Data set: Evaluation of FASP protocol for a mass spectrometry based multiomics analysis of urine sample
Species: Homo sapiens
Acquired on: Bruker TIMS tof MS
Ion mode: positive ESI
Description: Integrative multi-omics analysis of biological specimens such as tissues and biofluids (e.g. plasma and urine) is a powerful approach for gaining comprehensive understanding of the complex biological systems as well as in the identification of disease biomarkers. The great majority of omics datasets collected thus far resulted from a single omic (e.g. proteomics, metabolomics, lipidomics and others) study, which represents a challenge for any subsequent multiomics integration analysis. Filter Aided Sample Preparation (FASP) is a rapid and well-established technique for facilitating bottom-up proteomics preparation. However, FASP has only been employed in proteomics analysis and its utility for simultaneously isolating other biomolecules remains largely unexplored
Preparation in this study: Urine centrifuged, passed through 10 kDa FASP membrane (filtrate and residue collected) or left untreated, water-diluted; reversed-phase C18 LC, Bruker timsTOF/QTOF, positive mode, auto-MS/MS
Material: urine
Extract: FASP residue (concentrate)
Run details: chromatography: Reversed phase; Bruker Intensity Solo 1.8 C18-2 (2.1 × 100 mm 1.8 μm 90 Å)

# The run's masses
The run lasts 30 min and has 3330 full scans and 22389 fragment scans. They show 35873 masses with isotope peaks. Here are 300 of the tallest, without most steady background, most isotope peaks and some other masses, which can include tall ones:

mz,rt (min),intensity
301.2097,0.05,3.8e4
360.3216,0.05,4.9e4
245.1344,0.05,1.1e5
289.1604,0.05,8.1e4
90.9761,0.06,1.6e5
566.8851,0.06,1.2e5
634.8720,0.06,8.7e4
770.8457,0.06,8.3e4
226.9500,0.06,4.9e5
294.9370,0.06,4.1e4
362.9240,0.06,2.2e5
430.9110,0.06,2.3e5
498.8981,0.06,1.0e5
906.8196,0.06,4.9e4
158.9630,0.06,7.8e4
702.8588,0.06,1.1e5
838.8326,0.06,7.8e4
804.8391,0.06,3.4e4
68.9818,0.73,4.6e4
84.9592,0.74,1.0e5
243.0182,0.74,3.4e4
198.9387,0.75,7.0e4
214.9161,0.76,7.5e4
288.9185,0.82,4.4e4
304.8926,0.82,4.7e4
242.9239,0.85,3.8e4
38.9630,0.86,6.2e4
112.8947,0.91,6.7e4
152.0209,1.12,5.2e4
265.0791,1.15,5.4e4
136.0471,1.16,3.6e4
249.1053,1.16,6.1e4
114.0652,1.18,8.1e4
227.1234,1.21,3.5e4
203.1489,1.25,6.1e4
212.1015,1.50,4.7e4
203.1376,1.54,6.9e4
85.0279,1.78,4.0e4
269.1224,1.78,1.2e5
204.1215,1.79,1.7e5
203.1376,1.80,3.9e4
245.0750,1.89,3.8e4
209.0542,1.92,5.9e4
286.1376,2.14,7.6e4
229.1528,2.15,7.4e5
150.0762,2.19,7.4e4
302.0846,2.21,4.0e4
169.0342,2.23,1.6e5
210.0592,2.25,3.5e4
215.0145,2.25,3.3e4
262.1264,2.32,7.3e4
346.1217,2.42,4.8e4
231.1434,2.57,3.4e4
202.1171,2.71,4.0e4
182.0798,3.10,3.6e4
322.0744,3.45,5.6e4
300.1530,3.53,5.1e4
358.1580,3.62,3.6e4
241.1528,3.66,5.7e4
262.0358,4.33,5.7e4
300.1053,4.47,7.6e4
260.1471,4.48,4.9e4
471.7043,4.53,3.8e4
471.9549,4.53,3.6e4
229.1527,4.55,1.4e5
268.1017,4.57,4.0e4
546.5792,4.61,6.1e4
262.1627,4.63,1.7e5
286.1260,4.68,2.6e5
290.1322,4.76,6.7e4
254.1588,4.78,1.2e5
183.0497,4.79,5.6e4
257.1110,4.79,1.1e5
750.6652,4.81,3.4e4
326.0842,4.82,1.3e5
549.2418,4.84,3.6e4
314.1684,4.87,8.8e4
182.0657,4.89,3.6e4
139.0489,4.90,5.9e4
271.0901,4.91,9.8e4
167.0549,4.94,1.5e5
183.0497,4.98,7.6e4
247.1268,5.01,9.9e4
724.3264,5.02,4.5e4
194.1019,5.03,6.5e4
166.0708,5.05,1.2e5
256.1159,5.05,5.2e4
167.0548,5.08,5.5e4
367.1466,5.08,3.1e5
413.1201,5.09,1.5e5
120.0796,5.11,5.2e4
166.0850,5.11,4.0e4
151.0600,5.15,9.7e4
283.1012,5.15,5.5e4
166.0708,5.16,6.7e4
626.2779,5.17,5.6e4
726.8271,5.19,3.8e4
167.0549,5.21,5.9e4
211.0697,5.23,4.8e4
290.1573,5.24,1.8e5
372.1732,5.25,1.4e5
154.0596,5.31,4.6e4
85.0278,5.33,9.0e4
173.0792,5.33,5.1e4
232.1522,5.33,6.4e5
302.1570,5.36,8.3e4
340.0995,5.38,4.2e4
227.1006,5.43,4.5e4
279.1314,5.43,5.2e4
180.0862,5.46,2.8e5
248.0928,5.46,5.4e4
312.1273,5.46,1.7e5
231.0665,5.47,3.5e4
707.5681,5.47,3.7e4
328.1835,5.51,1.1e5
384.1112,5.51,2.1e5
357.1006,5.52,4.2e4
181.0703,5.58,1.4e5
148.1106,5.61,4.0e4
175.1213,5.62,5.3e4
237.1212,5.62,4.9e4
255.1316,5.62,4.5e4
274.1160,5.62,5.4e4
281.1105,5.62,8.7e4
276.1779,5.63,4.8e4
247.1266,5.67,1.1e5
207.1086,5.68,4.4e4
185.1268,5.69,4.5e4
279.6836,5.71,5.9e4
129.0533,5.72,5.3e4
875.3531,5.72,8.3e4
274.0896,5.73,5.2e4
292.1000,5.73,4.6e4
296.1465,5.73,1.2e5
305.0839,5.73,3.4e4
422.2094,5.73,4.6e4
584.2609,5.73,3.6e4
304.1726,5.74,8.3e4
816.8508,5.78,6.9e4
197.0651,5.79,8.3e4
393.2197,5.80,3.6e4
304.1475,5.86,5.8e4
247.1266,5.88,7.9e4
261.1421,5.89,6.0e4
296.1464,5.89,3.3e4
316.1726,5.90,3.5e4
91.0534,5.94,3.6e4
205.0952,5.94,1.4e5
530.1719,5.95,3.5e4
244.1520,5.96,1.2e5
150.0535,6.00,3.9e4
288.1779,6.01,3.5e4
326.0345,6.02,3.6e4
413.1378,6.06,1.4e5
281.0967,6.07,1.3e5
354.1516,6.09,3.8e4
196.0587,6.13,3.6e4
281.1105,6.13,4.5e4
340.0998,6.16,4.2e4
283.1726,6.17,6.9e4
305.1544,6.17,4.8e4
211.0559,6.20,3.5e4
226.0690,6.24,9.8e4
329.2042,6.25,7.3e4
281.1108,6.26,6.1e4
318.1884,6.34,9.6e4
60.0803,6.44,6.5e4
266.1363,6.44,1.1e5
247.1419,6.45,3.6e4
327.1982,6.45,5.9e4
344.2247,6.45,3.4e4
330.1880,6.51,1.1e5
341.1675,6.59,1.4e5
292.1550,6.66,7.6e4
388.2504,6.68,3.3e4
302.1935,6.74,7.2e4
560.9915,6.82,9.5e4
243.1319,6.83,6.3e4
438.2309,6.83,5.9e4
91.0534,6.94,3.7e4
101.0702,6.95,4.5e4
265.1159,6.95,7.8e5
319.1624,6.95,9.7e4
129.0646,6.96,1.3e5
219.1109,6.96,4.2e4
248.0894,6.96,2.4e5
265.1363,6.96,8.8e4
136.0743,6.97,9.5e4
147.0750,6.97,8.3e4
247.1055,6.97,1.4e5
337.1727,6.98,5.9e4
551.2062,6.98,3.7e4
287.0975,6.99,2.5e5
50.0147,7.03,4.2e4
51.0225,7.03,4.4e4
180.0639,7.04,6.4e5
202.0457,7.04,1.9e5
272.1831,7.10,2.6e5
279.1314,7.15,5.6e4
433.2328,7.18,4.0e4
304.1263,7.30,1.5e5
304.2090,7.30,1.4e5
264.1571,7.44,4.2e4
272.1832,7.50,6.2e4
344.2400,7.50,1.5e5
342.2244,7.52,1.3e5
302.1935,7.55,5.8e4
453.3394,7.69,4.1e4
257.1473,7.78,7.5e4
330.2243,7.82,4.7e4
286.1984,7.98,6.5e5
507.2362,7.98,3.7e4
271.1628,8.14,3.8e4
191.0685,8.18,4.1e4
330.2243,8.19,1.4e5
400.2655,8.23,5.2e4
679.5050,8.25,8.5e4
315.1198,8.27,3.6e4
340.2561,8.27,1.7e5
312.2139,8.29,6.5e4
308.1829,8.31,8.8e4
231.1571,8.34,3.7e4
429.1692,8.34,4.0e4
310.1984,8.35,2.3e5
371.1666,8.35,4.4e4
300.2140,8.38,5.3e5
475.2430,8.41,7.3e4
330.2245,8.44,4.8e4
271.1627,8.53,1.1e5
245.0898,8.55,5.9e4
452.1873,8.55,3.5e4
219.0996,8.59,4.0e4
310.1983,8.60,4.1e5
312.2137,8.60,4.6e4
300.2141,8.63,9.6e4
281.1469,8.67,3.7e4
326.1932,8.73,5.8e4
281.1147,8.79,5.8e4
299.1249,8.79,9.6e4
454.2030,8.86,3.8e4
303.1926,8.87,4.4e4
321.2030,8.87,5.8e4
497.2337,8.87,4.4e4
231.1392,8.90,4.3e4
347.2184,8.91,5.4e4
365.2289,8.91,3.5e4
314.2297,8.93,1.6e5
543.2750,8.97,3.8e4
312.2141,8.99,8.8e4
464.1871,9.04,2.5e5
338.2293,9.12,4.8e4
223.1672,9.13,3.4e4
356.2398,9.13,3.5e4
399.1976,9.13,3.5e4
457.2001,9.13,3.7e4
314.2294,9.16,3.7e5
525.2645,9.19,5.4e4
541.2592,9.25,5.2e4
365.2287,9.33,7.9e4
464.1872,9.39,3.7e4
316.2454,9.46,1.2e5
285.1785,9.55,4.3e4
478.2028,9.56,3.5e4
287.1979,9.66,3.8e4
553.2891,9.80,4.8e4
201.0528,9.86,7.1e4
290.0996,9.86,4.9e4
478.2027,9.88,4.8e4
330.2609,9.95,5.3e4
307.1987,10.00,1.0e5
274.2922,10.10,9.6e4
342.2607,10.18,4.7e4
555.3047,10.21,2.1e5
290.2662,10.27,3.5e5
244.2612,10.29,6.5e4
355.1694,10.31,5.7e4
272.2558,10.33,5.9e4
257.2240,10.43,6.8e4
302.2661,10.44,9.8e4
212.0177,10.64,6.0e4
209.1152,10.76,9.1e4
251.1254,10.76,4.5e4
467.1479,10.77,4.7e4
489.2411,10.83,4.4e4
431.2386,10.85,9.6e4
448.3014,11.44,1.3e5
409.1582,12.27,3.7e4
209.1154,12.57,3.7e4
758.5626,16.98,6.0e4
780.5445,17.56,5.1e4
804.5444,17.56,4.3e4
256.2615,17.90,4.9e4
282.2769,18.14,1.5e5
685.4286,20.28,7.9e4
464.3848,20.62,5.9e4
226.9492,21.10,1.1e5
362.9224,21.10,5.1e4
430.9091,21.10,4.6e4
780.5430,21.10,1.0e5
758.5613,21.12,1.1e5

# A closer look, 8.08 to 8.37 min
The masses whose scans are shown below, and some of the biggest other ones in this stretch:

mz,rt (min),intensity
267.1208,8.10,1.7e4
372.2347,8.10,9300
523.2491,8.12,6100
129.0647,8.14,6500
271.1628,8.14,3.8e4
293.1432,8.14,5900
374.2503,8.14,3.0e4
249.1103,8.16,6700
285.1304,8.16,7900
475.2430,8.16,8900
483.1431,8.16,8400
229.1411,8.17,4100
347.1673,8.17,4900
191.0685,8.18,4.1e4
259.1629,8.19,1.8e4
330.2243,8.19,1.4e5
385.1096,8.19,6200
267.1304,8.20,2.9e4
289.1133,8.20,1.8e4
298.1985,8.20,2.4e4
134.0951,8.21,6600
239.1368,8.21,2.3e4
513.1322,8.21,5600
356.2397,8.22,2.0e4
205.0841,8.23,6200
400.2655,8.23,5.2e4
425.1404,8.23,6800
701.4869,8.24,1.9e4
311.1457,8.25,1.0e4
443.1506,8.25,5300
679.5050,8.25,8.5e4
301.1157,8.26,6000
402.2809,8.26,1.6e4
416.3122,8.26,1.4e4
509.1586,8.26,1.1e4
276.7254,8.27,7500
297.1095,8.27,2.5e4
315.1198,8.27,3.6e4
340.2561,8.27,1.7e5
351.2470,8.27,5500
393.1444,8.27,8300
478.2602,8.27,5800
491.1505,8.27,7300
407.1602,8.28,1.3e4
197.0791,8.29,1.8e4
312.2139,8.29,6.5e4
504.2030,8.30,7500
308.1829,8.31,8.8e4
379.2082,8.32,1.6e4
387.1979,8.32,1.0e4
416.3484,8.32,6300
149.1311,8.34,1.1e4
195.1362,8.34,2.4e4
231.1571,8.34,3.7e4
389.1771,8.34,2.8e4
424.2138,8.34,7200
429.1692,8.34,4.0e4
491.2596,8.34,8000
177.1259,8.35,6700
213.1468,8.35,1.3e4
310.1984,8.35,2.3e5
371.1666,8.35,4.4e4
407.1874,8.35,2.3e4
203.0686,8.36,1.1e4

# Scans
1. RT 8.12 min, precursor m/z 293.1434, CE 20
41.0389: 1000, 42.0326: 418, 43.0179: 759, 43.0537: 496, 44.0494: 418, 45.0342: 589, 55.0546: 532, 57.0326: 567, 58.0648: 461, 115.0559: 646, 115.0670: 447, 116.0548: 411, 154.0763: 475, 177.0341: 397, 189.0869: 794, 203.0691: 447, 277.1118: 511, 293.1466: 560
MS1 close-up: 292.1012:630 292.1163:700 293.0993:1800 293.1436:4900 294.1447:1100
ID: Best ion formula, uncertain: C13H22N2NaO4+. This ion alone may not settle the call. Confidence 0.67.
Assigned peaks:
  41.0389: C3H5+
  42.0326: C2H4N+
  43.0179: C2H3O+
  43.0537: C3H7+
  44.0494: C2H6N+
  55.0546: C4H7+
  57.0326: C3H5O+
  58.0648: C3H8N+
  154.0763: C12H10+•
  189.0869: C10H14NaO2+
  293.1466: C13H22N2NaO4+ precursor

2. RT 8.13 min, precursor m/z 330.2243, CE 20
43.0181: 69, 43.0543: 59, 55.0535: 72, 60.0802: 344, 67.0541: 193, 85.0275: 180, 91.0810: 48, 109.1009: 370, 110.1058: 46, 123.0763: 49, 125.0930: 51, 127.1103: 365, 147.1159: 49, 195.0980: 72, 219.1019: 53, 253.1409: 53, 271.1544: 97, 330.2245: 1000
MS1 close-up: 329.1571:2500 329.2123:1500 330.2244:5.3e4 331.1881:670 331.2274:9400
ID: Lipid: CAR 10:1;O (C17H31NO5, [M+H]+). The places of the oxygens and of any double bond are not determined.
Assigned peaks:
  43.0181: C2H3O+
  43.0543: C3H7+
  55.0535: C4H7+
  60.0802: C3H10N+
  67.0541: C5H7+
  85.0275: C4H5O2+
  109.1009: C8H13+
  127.1103: C8H15O+
  147.1159: C11H15+
  253.1409: C14H21O4+
  330.2245: C17H32NO5+ precursor

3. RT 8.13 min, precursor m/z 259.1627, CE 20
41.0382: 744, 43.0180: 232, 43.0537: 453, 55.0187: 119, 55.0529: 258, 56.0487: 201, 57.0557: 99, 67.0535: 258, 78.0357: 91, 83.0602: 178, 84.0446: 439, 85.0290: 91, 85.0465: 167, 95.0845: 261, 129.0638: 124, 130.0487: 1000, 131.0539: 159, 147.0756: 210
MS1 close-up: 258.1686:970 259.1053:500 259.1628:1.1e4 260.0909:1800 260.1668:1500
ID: Likely formula C12H22N2O4 ([M+H]+, ion C12H23N2O4+). Confidence 0.95. Class: Carboxylic acids and derivatives.
Chance of each structure for C12H22N2O4 [M+H]+:
  Gln-C7:0, CCCCCCC(=O)NC(CCC(N)=O)C(=O)O 0.07
  4-methylhexanoylglutamine, CCC(C)CCC(=O)NC(CCC(N)=O)C(=O)O 0.03
  something else 0.90
Assigned peaks:
  41.0382: C3H5+
  43.0180: C2H3O+
  43.0537: C3H7+
  55.0529: C4H7+
  56.0487: C3H6N+
  67.0535: C5H7+
  83.0602: C4H7N2+
  84.0446: C4H6NO+
  95.0845: C7H11+
  130.0487: C5H8NO3+
  147.0756: C5H11N2O3+

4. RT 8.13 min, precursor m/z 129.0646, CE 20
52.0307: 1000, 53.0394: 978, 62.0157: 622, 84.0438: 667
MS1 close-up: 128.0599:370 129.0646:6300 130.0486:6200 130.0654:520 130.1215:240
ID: The ion is C5H9N2O2+. Confidence 0.90.
Assigned peaks:
  84.0438: C4H6NO+

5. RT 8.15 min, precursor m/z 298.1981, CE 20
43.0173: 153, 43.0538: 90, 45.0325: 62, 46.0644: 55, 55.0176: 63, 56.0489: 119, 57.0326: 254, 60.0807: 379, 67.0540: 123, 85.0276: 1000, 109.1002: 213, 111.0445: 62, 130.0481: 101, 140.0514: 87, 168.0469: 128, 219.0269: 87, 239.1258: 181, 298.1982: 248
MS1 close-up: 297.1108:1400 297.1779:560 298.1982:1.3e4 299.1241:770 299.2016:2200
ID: acylcarnitine; CAR 9:2; C16H27NO4; [M+H]+. The chain is known only by its carbons and double bonds.
Assigned peaks:
  43.0173: C2H3O+
  43.0538: C3H7+
  45.0325: C2H5O+
  46.0644: C2H8N+
  55.0176: C3H3O+
  56.0489: C3H6N+
  57.0326: C3H5O+
  60.0807: C3H10N+
  67.0540: C5H7+
  85.0276: C4H5O2+
  109.1002: C8H13+
  130.0481: C5H8NO3+
  239.1258: C13H19O4+
  298.1982: C16H28NO4+ precursor

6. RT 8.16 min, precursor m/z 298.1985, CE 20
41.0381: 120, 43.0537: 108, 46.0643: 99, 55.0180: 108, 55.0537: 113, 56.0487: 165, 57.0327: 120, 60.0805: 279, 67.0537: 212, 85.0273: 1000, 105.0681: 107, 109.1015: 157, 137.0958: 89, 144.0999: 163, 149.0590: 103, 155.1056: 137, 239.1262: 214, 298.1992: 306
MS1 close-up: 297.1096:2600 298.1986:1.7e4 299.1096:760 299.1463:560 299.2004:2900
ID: Level 3: CAR 9:2 | C16H27NO4 | [M+H]+. The chain is known only by its carbons and double bonds.
Assigned peaks:
  41.0381: C3H5+
  43.0537: C3H7+
  46.0643: C2H8N+
  55.0180: C3H3O+
  55.0537: C4H7+
  56.0487: C3H6N+
  57.0327: C3H5O+
  60.0805: C3H10N+
  67.0537: C5H7+
  85.0273: C4H5O2+
  105.0681: C8H9+
  137.0958: C9H13O+
  144.0999: C7H14NO2+
  149.0590: C9H9O2+
  155.1056: C9H15O2+
  239.1262: C13H19O4+
  298.1992: C16H28NO4+ precursor

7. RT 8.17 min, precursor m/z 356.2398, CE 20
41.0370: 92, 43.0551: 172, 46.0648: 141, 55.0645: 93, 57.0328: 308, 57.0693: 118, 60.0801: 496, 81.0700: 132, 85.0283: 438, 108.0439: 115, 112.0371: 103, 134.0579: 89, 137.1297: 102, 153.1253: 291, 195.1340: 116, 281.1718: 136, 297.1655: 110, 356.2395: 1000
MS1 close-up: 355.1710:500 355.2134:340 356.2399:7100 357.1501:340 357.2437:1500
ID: acylcarnitine; CAR 12:2;O; C19H33NO5; [M+H]+. Only the carbons, unsaturation and extra oxygens of the chain are known.
Assigned peaks:
  46.0648: C2H8N+
  57.0328: C3H5O+
  57.0693: C4H9+
  60.0801: C3H10N+
  81.0700: C6H9+
  85.0283: C4H5O2+
  108.0439: C6H6NO+
  281.1718: C16H25O4+
  356.2395: C19H34NO5+ precursor

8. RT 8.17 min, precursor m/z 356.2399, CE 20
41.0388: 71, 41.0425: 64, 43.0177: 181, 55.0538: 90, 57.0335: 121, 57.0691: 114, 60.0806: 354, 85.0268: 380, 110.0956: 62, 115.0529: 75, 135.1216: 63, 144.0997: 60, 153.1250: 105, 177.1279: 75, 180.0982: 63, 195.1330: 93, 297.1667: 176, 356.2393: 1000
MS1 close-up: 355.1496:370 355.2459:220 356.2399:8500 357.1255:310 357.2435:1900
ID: Fragments are those of a acylcarnitine. Mass fits CAR 12:2;O, C19H33NO5, as [M+H]+. The places of the oxygens and of any double bond are not determined.
Assigned peaks:
  41.0388: C3H5+
  43.0177: C2H3O+
  55.0538: C4H7+
  57.0335: C3H5O+
  57.0691: C4H9+
  60.0806: C3H10N+
  85.0268: C4H5O2+
  110.0956: C7H12N+
  115.0529: C9H7+
  297.1667: C16H25O5+
  356.2393: C19H34NO5+ precursor

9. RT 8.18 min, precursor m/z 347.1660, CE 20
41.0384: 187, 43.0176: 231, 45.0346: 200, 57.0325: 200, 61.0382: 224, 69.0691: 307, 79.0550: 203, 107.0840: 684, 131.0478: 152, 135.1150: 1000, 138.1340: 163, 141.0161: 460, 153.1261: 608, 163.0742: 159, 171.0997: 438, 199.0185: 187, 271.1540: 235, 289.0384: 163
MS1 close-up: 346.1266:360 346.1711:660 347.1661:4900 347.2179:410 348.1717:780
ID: Low-mass fragments fit 153.1261 C10H17O+, 131.0478 C9H7O+, 69.0691 C5H9+, 43.0176 C2H3O+, 41.0384 C3H5+.

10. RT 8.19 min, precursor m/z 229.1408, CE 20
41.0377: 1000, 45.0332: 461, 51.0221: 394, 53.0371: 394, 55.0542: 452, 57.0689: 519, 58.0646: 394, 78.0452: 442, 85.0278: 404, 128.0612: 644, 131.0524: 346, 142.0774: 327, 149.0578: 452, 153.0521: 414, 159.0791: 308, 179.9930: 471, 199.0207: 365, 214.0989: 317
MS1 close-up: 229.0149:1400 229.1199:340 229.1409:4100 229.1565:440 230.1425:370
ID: Low-mass fragments fit 85.0278 C4H5O2+, 58.0646 C3H8N+, 51.0221 C4H3+, 45.0332 C2H5O+.

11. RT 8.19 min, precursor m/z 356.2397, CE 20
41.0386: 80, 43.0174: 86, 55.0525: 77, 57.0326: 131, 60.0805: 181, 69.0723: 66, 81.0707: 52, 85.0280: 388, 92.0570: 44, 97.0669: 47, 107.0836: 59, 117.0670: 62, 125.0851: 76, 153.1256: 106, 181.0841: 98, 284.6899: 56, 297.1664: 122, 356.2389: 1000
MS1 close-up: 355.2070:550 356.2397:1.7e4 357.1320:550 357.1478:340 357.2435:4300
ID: Level 3: CAR 12:2;O | C19H33NO5 | [M+H]+. Only the carbons, unsaturation and extra oxygens of the chain are known.
Assigned peaks:
  41.0386: C3H5+
  43.0174: C2H3O+
  57.0326: C3H5O+
  60.0805: C3H10N+
  85.0280: C4H5O2+
  153.1256: C10H17O+
  181.0841: C10H13O3+
  356.2389: C19H34NO5+ precursor

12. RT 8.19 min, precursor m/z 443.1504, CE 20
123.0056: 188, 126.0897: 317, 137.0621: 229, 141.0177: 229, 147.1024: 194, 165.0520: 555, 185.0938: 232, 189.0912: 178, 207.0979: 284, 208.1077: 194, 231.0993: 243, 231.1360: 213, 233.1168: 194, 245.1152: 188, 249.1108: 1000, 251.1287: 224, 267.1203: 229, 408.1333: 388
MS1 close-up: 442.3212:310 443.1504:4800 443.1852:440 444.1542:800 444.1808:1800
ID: Mass differences fit C6H8O6 to 267.1203. Low-mass fragments fit 141.0177 C6H5O4+.

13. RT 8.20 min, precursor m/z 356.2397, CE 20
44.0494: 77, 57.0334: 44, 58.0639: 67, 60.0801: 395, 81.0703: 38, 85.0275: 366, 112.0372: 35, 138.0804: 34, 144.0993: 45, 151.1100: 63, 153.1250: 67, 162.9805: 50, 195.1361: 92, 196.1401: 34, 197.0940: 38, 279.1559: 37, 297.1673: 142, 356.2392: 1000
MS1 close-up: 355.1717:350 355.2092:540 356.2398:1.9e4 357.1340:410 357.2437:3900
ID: acylcarnitine; CAR 12:2;O; C19H33NO5; [M+H]+. The places of the oxygens and of any double bond are not determined.
Assigned peaks:
  44.0494: C2H6N+
  57.0334: C3H5O+
  58.0639: C3H8N+
  60.0801: C3H10N+
  85.0275: C4H5O2+
  151.1100: C10H15O+
  195.1361: C12H19O2+
  297.1673: C16H25O5+
  356.2392: C19H34NO5+ precursor

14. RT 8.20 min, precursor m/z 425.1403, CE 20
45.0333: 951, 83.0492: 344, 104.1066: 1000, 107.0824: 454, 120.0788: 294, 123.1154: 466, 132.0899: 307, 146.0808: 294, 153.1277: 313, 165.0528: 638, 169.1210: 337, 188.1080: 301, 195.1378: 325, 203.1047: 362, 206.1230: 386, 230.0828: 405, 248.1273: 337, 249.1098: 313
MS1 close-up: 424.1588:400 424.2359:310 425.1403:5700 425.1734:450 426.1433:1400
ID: Mass differences fit C6H8O6 to 249.1098. Low-mass fragments fit 169.1210 C10H17O2+, 123.1154 C9H15+, 104.1066 C5H14NO+, 45.0333 C2H5O+.

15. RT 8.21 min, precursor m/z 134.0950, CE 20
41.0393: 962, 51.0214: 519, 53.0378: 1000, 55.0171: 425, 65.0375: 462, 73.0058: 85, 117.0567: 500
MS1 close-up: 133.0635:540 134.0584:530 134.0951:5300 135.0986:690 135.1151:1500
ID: The ion is C9H12N+. May be an in-source fragment.

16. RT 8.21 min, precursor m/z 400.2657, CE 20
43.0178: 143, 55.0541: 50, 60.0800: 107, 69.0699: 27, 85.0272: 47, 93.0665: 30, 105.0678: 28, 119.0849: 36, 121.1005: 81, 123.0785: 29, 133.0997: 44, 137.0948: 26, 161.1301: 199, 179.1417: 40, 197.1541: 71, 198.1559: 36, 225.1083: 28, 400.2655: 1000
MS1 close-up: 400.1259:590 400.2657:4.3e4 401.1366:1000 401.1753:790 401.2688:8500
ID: Best ion formula, uncertain: C21H38NO6+. Confidence 0.66.
Assigned peaks:
  43.0178: C2H3O+
  55.0541: C4H7+
  60.0800: C3H10N+
  69.0699: C5H9+
  85.0272: C4H5O2+
  119.0849: C9H11+
  121.1005: C9H13+
  133.0997: C10H13+
  137.0948: C9H13O+
  179.1417: C12H19O+
  400.2655: C21H38NO6+ precursor

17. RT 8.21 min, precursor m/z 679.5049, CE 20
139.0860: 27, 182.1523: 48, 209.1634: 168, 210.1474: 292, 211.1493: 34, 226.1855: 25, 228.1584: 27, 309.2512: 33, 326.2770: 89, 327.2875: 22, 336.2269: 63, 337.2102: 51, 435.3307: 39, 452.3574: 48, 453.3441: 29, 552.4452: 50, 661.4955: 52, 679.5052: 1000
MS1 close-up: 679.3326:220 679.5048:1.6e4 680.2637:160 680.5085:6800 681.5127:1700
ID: [M+H]+ of C36H66N6O6; a weak lead is O=C1CCCCC(=O)NCCCCCCNC(=O)CCCCC(=O)NCCCCCCNC(=O)CCCCC(=O)NCCCCCCN1 or something close to it. Confidence 0.51. Class: Lactams.
Chance of each structure for C36H66N6O6 [M+H]+:
  O=C1CCCCC(=O)NCCCCCCNC(=O)CCCCC(=O)NCCCCCCNC(=O)CCCCC(=O)NCCCCCCN1 0.35
  something else 0.65
Assigned peaks:
  139.0860: C7H11N2O+
  182.1523: C11H20NO+
  209.1634: C12H21N2O+
  210.1474: C12H20NO2+
  228.1584: C12H22NO3+
  309.2512: C18H33N2O2+
  326.2770: C18H36N3O2+
  327.2875: C20H39O3+
  336.2269: C20H32O4+•
  435.3307: C24H43N4O3+
  552.4452: C30H58N5O4+
  661.4955: C36H65N6O5+
  679.5052: C36H67N6O6+ precursor

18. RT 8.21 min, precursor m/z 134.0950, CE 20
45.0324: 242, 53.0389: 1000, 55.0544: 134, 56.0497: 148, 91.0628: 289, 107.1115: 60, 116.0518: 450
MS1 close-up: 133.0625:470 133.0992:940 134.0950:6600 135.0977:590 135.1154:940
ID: Best ion formula, uncertain: C9H12N+. May be an in-source fragment. Confidence 0.76.
Assigned peaks:
  53.0389: C4H5+
  55.0544: C4H7+
  56.0497: C3H6N+

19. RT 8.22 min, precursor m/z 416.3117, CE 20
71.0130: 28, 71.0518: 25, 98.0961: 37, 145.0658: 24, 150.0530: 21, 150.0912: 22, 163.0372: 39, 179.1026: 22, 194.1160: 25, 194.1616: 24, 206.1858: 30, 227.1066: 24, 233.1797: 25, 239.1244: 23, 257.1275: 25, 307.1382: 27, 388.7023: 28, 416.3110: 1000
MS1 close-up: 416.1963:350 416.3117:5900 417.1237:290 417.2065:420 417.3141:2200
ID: Best ion formula, uncertain: C26H42NO3+.

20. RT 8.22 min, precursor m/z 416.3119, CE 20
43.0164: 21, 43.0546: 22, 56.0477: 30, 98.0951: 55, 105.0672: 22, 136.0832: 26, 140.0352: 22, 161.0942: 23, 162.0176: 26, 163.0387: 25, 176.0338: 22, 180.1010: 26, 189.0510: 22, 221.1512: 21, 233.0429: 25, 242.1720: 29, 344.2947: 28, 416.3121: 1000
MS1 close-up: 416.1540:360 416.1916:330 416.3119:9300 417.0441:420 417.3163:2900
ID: Best ion formula, uncertain: C26H42NO3+.

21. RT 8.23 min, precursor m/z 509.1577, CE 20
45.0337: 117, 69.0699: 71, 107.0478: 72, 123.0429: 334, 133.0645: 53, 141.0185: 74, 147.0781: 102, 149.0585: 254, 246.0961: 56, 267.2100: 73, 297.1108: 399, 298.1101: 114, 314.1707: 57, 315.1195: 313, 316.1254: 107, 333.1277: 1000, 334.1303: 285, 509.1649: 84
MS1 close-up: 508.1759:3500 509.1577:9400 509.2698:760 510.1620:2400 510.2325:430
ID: Best ion formula, uncertain: C22H30NaO12+. Confidence 0.70.
Assigned peaks:
  45.0337: C2H5O+
  69.0699: C5H9+
  107.0478: C7H7O+
  123.0429: C7H7O2+
  133.0645: C9H9O+
  149.0585: C9H9O2+
  315.1195: C18H19O5+
  333.1277: C16H22NaO6+
  509.1649: C22H30NaO12+ precursor

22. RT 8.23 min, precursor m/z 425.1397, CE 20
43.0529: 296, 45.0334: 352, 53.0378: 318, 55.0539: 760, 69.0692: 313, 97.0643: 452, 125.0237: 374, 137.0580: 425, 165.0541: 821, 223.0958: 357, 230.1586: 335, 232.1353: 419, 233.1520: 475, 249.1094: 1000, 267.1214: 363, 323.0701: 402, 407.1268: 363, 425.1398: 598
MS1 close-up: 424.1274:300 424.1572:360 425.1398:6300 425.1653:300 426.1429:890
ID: Mass differences fit C6H8O6 to 249.1094. Low-mass fragments fit 97.0643 C6H9O+, 69.0692 C5H9+, 55.0539 C4H7+, 53.0378 C4H5+, 45.0334 C2H5O+.

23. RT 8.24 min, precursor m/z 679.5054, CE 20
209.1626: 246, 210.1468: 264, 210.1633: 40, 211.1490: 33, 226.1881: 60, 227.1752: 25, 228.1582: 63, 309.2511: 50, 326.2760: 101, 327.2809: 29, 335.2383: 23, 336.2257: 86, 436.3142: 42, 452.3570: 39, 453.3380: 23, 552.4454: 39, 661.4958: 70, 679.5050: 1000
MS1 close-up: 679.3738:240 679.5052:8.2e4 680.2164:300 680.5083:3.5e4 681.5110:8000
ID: [M+H]+ of C36H66N6O6; a weak lead is O=C1CCCCC(=O)NCCCCCCNC(=O)CCCCC(=O)NCCCCCCNC(=O)CCCCC(=O)NCCCCCCN1 or something close to it. Confidence 0.51.
Chance of each structure for C36H66N6O6 [M+H]+:
  O=C1CCCCC(=O)NCCCCCCNC(=O)CCCCC(=O)NCCCCCCNC(=O)CCCCC(=O)NCCCCCCN1 0.35
  something else 0.65
Assigned peaks:
  209.1626: C12H21N2O+
  210.1468: C12H20NO2+
  228.1582: C12H22NO3+
  309.2511: C18H33N2O2+
  335.2383: C13H31N6O4+
  336.2257: C18H30N3O3+
  436.3142: C24H42N3O4+
  452.3570: C24H46N5O3+
  552.4454: C30H58N5O4+
  661.4958: C36H65N6O5+
  679.5050: C36H67N6O6+ precursor

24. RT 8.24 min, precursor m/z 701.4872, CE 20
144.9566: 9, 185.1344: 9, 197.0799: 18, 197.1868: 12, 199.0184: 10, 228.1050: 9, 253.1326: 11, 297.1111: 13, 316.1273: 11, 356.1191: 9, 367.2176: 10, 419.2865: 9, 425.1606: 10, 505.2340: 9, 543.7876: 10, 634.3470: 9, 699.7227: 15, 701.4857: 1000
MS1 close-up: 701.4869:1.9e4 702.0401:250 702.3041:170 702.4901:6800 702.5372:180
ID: Elutes with scan 17, and the two masses fit one molecule, C36H66N6O6, as [M+H]+ there and [M+Na]+ here. [M+Na]+ of C36H66N6O6; a weak lead is O=C1CCCCC(=O)NCCCCCCNC(=O)CCCCC(=O)NCCCCCCNC(=O)CCCCC(=O)NCCCCCCN1 or something close to it. Confidence 0.50. Class: Lactams. This ion alone may not settle the call.
Assigned peaks:
  228.1050: C6H15N5NaO3+
  253.1326: C16H17N2O+
  297.1111: C19H13N4+
  316.1273: C16H18N3O4+
  367.2176: C17H32N2NaO5+
  419.2865: C24H39N2O4+
  701.4857: C36H66N6NaO6+ precursor

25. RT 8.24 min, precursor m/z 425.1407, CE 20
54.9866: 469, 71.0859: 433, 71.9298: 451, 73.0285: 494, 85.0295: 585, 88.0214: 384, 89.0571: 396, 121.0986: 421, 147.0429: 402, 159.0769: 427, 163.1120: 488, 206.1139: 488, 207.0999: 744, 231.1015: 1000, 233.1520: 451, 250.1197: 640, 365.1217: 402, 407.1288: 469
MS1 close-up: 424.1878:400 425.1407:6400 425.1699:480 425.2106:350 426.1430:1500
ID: Mass differences fit C2H4O2 to 365.1217.

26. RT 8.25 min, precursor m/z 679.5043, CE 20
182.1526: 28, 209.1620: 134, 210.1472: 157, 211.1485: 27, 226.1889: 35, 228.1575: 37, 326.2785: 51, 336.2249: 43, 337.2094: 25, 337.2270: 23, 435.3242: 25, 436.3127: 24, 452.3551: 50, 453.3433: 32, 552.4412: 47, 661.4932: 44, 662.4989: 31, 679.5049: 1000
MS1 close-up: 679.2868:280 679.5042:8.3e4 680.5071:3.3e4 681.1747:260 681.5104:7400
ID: [M+H]+ of C36H66N6O6; a weak lead is O=C1CCCCC(=O)NCCCCCCNC(=O)CCCCC(=O)NCCCCCCNC(=O)CCCCC(=O)NCCCCCCN1 or something close to it. Confidence 0.50. Class: Lactams. This scan alone may not settle the call.
Chance of each structure for C36H66N6O6 [M+H]+:
  O=C1CCCCC(=O)NCCCCCCNC(=O)CCCCC(=O)NCCCCCCNC(=O)CCCCC(=O)NCCCCCCN1 0.29
  something else 0.71
Assigned peaks:
  182.1526: C11H20NO+
  209.1620: C10H19N5+•
  210.1472: C12H20NO2+
  226.1889: C12H24N3O+
  228.1575: C12H22NO3+
  326.2785: C18H36N3O2+
  336.2249: C18H30N3O3+
  337.2094: C18H29N2O4+
  452.3551: C24H46N5O3+
  679.5049: C36H67N6O6+ precursor

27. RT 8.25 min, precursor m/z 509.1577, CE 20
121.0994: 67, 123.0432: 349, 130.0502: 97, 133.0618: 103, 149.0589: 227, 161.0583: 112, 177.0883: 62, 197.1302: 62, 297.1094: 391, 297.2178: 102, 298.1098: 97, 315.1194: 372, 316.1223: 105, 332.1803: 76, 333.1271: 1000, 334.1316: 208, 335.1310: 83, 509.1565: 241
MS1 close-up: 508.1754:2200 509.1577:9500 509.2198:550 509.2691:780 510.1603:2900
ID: Best ion formula, uncertain: C22H30NaO12+.

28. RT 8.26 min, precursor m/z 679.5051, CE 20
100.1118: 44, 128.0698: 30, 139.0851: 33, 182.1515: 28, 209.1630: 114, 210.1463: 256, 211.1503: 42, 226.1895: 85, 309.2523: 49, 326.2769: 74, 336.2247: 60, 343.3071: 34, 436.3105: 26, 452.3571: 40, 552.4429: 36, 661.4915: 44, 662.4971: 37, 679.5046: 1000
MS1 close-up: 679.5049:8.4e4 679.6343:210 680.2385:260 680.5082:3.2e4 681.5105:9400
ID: [M+H]+ of C36H66N6O6; a weak lead is O=C1CCCCC(=O)NCCCCCCNC(=O)CCCCC(=O)NCCCCCCNC(=O)CCCCC(=O)NCCCCCCN1 or something close to it. Confidence 0.51.
Chance of each structure for C36H66N6O6 [M+H]+:
  O=C1CCCCC(=O)NCCCCCCNC(=O)CCCCC(=O)NCCCCCCNC(=O)CCCCC(=O)NCCCCCCN1 0.35
  something else 0.65
Assigned peaks:
  100.1118: C6H14N+
  128.0698: C6H10NO2+
  139.0851: C7H11N2O+
  209.1630: C12H21N2O+
  210.1463: C10H18N4O+•
  226.1895: C12H24N3O+
  309.2523: C18H33N2O2+
  436.3105: C19H42N5O6+
  452.3571: C24H46N5O3+
  552.4429: C30H58N5O4+
  679.5046: C36H67N6O6+ precursor

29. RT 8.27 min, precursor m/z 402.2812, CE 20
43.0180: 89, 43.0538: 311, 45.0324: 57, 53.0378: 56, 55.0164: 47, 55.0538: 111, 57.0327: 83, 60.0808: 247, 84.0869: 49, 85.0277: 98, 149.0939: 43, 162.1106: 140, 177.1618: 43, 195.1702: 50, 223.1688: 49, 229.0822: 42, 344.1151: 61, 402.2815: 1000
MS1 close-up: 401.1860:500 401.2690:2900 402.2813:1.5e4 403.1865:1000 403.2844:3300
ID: Best ion formula, uncertain: C21H40NO6+. Confidence 0.70.
Assigned peaks:
  43.0180: C2H3O+
  43.0538: C3H7+
  45.0324: C2H5O+
  53.0378: C4H5+
  55.0538: C4H7+
  57.0327: C3H5O+
  60.0808: C3H10N+
  85.0277: C4H5O2+
  162.1106: C7H16NO3+
  177.1618: C13H21+
  402.2815: C21H40NO6+ precursor

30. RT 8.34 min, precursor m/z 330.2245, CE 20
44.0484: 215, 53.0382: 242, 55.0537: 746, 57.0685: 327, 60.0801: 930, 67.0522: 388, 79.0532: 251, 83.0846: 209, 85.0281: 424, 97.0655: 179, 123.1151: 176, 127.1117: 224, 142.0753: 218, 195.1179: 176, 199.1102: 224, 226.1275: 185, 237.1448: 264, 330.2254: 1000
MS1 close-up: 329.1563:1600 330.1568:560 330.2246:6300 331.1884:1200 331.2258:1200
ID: Level 3: CAR 10:1;O | C17H31NO5 | [M+H]+.
Assigned peaks:
  44.0484: C2H6N+
  53.0382: C4H5+
  55.0537: C4H7+
  57.0685: C4H9+
  60.0801: C3H10N+
  79.0532: C6H7+
  83.0846: C6H11+
  85.0281: C4H5O2+
  123.1151: C9H15+
  127.1117: C8H15O+
  199.1102: C14H15O+
  330.2254: C17H32NO5+ precursor

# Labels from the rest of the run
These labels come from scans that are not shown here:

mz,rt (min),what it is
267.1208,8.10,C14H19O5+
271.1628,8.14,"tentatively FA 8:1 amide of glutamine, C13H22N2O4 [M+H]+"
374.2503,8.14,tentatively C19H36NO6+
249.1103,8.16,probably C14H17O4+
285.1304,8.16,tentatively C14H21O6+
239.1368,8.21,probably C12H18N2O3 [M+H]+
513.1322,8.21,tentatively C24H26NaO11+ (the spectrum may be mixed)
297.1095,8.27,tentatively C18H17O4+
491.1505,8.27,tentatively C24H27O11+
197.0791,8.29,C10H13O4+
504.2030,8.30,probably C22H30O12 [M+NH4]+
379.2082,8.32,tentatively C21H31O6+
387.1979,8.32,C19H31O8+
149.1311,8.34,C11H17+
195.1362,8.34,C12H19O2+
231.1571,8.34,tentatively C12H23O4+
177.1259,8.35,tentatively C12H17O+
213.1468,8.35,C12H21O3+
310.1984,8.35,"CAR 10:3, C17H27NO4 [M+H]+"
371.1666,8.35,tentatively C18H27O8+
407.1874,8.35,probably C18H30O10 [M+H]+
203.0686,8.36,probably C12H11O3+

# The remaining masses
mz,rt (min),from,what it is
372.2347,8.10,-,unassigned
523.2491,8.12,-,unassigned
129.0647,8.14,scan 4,C5H9N2O2+
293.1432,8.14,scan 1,tentatively C13H22N2NaO4+
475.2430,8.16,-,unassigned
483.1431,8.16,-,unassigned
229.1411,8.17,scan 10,unassigned
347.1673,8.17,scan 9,unassigned
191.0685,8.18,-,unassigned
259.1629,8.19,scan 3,probably C12H22N2O4 [M+H]+
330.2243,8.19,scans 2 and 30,"CAR 10:1;O, C17H31NO5 [M+H]+"
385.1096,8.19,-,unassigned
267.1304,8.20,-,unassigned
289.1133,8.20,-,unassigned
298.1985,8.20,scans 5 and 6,"CAR 9:2, C16H27NO4 [M+H]+"
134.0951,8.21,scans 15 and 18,probably C9H12N+
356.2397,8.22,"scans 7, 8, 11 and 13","CAR 12:2;O, C19H33NO5 [M+H]+"
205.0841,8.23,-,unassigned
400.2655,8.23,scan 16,tentatively C21H38NO6+
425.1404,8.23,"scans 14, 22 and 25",unassigned
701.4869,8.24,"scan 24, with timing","probably [M+Na]+ of the molecule that gives 679.5050 (C36H66N6O6), usually a lab contaminant"
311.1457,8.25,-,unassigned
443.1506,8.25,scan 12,unassigned
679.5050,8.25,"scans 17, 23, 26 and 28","tentatively O=C1CCCCC(=O)NCCCCCCNC(=O)CCCCC(=O)NCCCCCCNC(=O)CCCCC(=O)NCCCCCCN1 or an isomer, C36H66N6O6 [M+H]+, usually a lab contaminant"
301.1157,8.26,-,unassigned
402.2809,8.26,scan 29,tentatively C21H40NO6+
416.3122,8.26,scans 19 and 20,tentatively C26H42NO3+
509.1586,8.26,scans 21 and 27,tentatively C22H30NaO12+
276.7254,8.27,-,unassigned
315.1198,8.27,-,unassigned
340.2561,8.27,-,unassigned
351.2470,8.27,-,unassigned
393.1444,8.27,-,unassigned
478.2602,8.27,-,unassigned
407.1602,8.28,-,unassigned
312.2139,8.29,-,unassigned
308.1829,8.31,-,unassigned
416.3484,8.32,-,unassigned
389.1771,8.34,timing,probably [M+H-H2O]+ of the molecule that gives 407.1874 (C18H30O10)
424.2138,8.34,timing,probably [M+NH4]+ of the molecule that gives 407.1874 (C18H30O10)
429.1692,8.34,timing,probably [M+Na]+ of the molecule that gives 407.1874 (C18H30O10)
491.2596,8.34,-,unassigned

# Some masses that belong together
- At 8.25 min, 2 masses probably come from one molecule, tentatively O=C1CCCCC(=O)NCCCCCCNC(=O)CCCCC(=O)NCCCCCCNC(=O)CCCCC(=O)NCCCCCCN1 or an isomer (C36H66N6O6), usually a lab contaminant: 679.5050 [M+H]+ and 701.4869 [M+Na]+.
- At 8.35 min, 4 masses probably come from one molecule, C18H30O10: 407.1874 [M+H]+, 429.1692 [M+Na]+, 424.2138 [M+NH4]+ and 389.1771 [M+H-H2O]+.